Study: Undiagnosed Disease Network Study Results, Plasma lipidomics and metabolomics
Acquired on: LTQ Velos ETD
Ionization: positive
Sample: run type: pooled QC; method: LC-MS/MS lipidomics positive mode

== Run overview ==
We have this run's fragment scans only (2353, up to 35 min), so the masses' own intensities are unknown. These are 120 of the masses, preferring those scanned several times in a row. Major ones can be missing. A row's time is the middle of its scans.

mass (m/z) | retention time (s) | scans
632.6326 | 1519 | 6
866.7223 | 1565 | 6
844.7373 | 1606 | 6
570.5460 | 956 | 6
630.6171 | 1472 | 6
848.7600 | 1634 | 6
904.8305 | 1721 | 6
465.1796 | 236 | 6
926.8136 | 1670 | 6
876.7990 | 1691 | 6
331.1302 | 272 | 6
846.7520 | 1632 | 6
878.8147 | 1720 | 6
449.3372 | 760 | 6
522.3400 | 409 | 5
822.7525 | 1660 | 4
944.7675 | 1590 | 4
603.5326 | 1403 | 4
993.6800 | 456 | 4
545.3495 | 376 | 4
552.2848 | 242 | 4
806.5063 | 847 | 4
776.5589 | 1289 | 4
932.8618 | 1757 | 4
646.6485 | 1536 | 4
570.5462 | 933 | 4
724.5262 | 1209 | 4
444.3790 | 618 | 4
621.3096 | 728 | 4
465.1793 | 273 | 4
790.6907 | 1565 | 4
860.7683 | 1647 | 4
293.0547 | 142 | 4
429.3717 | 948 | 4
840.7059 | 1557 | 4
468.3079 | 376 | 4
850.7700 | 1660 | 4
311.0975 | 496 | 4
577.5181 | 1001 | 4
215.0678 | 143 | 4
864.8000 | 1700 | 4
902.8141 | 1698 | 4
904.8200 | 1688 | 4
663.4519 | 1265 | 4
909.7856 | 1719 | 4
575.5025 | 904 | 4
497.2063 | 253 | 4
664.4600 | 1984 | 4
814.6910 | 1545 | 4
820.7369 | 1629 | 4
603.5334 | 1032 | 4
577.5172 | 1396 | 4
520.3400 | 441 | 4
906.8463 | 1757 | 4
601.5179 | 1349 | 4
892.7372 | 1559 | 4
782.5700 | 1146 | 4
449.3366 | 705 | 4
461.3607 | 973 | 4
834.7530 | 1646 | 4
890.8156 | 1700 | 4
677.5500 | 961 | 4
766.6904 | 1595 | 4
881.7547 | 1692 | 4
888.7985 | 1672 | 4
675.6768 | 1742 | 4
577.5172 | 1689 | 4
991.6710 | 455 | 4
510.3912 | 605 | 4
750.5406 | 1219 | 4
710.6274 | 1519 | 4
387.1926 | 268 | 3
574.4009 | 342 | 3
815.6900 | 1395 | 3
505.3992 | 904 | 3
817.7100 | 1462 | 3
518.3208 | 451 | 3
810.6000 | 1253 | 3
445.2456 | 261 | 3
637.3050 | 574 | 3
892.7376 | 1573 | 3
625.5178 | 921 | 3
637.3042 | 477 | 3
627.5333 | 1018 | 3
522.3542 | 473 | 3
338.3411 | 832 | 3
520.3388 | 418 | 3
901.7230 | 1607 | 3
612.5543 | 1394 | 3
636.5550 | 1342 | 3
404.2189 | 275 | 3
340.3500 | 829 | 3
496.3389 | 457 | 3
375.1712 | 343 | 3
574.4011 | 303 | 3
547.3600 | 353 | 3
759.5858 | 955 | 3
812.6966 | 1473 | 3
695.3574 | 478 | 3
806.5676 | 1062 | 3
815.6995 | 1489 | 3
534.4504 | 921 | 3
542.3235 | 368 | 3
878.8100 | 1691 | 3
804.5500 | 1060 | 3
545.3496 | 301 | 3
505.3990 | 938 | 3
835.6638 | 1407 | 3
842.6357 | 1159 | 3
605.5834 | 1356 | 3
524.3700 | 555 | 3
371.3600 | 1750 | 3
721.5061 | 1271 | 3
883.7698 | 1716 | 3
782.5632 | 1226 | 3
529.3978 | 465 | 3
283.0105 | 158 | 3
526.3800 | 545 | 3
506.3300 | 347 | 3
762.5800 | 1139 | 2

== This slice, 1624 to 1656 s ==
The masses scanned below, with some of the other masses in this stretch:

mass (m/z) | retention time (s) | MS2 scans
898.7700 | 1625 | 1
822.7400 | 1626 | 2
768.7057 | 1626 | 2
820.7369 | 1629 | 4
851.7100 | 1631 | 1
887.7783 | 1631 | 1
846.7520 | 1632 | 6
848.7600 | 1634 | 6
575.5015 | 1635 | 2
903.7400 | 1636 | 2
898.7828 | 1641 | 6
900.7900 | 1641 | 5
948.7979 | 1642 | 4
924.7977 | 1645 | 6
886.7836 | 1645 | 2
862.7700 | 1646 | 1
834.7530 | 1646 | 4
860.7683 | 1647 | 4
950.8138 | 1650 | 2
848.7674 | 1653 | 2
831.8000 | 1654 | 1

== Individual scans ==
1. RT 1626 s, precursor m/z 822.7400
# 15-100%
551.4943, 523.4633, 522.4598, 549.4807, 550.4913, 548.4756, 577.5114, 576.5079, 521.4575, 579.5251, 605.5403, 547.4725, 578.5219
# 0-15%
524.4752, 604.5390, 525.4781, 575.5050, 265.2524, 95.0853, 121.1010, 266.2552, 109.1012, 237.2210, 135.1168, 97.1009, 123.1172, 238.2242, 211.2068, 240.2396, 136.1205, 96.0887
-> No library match. No confident formula. Low-mass fragments fit 135.1168 C10H15+, 123.1172 C9H15+, 121.1010 C9H13+, 109.1012 C8H13+, 97.1009 C7H13+, 95.0853 C7H11+.

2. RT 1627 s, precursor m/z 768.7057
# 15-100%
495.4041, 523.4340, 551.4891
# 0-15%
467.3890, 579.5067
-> Ion formula C47H94NO6+; adduct and structure open. Some main peaks are unassigned, so the spectrum may be mixed.

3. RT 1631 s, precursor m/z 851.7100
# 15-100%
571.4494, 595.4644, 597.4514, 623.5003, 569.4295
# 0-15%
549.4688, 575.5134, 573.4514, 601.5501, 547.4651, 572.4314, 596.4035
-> Ion formula C53H96NaO6+; adduct and structure open. Another ion of the same compound would help confirm this.

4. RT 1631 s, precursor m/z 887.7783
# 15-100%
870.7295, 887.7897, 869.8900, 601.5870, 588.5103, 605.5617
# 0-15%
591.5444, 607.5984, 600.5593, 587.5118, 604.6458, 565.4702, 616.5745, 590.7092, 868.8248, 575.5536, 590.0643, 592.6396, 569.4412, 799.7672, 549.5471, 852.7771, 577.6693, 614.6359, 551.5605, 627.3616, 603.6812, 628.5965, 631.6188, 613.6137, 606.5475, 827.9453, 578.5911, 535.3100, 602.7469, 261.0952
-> Tentative composition C55H103N2O6+. Another ion of the same compound would help confirm this.

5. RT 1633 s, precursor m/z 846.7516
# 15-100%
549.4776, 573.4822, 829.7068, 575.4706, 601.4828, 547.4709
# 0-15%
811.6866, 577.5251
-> Lipid: TG 50:3 (C53H96O6, [M+NH4]+).
Peak formulas, by exact mass:
  547.4709 = C35H63O4+

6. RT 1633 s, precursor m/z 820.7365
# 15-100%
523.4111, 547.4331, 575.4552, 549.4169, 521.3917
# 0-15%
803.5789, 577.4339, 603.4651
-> Ion formula C51H98NO6+; adduct and structure open. This scan alone may not settle the call. Some main peaks are unassigned, so the spectrum may be mixed.

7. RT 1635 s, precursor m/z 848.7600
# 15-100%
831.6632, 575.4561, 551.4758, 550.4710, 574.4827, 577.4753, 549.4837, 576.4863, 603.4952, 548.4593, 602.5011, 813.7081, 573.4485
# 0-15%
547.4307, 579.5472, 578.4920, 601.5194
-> Ion formula C53H100NO6+; adduct and structure open. What was isolated is the M+2 isotope of that ion.

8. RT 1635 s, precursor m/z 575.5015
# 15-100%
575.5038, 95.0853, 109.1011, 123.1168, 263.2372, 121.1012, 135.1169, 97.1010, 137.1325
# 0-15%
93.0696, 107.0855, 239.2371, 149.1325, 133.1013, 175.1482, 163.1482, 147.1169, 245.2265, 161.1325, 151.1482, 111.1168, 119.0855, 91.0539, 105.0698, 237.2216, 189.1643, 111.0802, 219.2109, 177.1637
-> Ion formula C37H67O4+; adduct and structure open.
Peak formulas, by exact mass:
  575.5038 = precursor
  263.2372 = C18H31O+
  245.2265 = C18H29+
  239.2371 = C16H31O+
  237.2216 = C16H29O+
  219.2109 = C16H27+
  189.1643 = C14H21+
  177.1637 = C13H21+
  175.1482 = C13H19+
  163.1482 = C12H19+
  161.1325 = C12H17+
  151.1482 = C11H19+
  149.1325 = C11H17+
  147.1169 = C11H15+
  137.1325 = C10H17+
  135.1169 = C10H15+
  133.1013 = C10H13+
  123.1168 = C9H15+
  121.1012 = C9H13+
  119.0855 = C9H11+
  111.1168 = C8H15+
  111.0802 = C7H11O+
  109.1011 = C8H13+
  107.0855 = C8H11+
  105.0698 = C8H9+
  97.1010 = C7H13+
  95.0853 = C7H11+
  93.0696 = C7H9+
  91.0539 = C7H7+

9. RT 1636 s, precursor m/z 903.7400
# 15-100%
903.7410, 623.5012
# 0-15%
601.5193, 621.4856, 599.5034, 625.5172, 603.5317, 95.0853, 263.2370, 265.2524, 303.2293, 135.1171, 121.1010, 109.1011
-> C57H100NaO6+; most likely C57H100O6 as [M+Na]+. No structure assigned. Class: Glycerolipids.
Peak formulas, by exact mass:
  903.7410 = precursor
  603.5317 = C37H72NaO4+
  601.5193 = C39H69O4+
  599.5034 = C39H67O4+
  303.2293 = C18H32NaO2+
  265.2524 = C18H33O+
  263.2370 = C18H31O+
  135.1171 = C10H15+
  121.1010 = C9H13+
  109.1011 = C8H13+
  95.0853 = C7H11+

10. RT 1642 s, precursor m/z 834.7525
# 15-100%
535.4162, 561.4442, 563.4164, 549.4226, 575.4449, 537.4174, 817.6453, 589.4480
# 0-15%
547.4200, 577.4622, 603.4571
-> Tentative composition C52H100NO6+. Some main peaks are unassigned, so the spectrum may be mixed.

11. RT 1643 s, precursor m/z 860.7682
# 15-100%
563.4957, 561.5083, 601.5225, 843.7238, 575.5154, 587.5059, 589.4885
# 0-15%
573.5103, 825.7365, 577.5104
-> Ion formula C54H102NO6+; adduct and structure open. This scan alone may not settle the call.

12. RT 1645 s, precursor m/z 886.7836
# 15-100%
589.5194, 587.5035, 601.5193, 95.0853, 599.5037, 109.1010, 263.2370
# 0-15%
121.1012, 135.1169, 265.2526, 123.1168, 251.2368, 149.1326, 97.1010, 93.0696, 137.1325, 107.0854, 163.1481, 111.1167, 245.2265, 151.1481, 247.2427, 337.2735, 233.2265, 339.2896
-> Lipid: TG 53:4 (C56H100O6, [M+NH4]+).
Peak formulas, by exact mass:
  601.5193 = C39H69O4+
  599.5037 = C39H67O4+
  589.5194 = C38H69O4+
  587.5035 = C38H67O4+
  339.2896 = C21H39O3+
  337.2735 = C21H37O3+
  265.2526 = C18H33O+
  263.2370 = C18H31O+
  251.2368 = C17H31O+
  247.2427 = C18H31+
  245.2265 = C18H29+
  233.2265 = C17H29+
  163.1481 = C12H19+
  151.1481 = C11H19+
  149.1326 = C11H17+
  137.1325 = C10H17+
  135.1169 = C10H15+
  123.1168 = C9H15+
  121.1012 = C9H13+
  111.1167 = C8H15+
  109.1010 = C8H13+
  107.0854 = C8H11+
  97.1010 = C7H13+
  95.0853 = C7H11+
  93.0696 = C7H9+

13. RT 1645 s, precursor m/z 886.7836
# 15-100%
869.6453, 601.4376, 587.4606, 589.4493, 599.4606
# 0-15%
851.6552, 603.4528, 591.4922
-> Tentative composition C56H104NO6+. Some main peaks are unassigned, so the spectrum may be mixed.

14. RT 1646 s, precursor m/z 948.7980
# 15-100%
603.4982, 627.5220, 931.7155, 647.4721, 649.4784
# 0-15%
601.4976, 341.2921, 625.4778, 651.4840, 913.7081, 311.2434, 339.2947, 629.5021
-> Tentative composition C61H106NO6+.
Peak formulas, by exact mass:
  627.5220 = C40H69NO4+•
  603.4982 = C38H67O5+
  601.4976 = C42H65O2+

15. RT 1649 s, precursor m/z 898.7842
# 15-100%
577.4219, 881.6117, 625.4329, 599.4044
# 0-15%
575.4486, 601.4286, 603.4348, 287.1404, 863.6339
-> This mass peaks at the same time as that of scan 9, and the two masses fit one molecule, C57H100O6, as [M+Na]+ there and [M+NH4]+ here. The ion is then C57H104NO6+.

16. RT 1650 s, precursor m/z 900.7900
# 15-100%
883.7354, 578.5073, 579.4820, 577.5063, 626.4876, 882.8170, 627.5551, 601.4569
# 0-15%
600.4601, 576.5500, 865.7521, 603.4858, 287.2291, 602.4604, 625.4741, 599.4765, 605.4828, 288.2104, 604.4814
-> Ion formula C57H104NO6+; adduct and structure open. What was isolated is the M+2 isotope of that ion.

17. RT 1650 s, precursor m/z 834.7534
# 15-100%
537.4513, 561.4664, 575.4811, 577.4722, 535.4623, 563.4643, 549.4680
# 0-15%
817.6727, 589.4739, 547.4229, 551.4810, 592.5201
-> Ion formula C52H100NO6+; adduct and structure open. This scan alone may not settle the call.

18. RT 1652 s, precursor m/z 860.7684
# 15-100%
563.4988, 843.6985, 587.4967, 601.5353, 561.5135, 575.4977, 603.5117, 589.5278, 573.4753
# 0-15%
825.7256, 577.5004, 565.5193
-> Ion formula C54H102NO6+; adduct and structure open.

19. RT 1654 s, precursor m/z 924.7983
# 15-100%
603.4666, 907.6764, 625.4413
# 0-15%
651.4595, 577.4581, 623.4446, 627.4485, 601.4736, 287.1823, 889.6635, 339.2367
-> Ion formula C59H106NO6+; adduct and structure open. This scan alone may not settle the call. Some main peaks are unassigned, so the spectrum may be mixed.

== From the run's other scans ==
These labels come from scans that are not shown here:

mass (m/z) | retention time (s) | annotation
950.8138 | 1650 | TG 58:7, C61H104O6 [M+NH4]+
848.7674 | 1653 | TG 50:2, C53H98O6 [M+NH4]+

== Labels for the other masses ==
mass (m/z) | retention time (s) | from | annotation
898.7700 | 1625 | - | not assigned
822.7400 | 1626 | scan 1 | not assigned
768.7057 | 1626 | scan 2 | probably C47H94NO6+ (the spectrum may be mixed)
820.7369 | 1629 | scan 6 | probably C51H98NO6+ (the spectrum may be mixed)
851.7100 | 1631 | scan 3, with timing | probably [M+Na]+ of the molecule that gives 846.7520 (TG 50:3)
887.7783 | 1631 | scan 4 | tentatively C55H103N2O6+
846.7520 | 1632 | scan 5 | TG 50:3, C53H96O6 [M+NH4]+
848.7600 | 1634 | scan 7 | perhaps an isotope peak of C53H100NO6+
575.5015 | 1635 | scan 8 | C37H67O4+
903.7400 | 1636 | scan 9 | probably C57H100O6 [M+Na]+
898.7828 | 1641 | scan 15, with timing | probably [M+NH4]+ of the molecule that gives 903.7400 (C57H100O6)
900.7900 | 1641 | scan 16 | perhaps an isotope peak of C57H104NO6+
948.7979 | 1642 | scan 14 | tentatively C61H106NO6+
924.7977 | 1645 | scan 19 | probably C59H106NO6+ (the spectrum may be mixed)
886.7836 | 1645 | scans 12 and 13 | TG 53:4, C56H100O6 [M+NH4]+
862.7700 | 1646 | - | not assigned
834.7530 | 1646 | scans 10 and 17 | tentatively C52H100NO6+ (the spectrum may be mixed)
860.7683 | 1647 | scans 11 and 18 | probably C54H102NO6+
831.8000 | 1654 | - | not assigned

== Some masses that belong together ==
- At 1632 s, 2 masses probably come from one molecule, TG 50:3 (C53H96O6): 846.7520 [M+NH4]+ and 851.7100 [M+Na]+.
- At 1636 s, 2 masses probably come from one molecule, C57H100O6: 903.7400 [M+Na]+ and 898.7828 [M+NH4]+.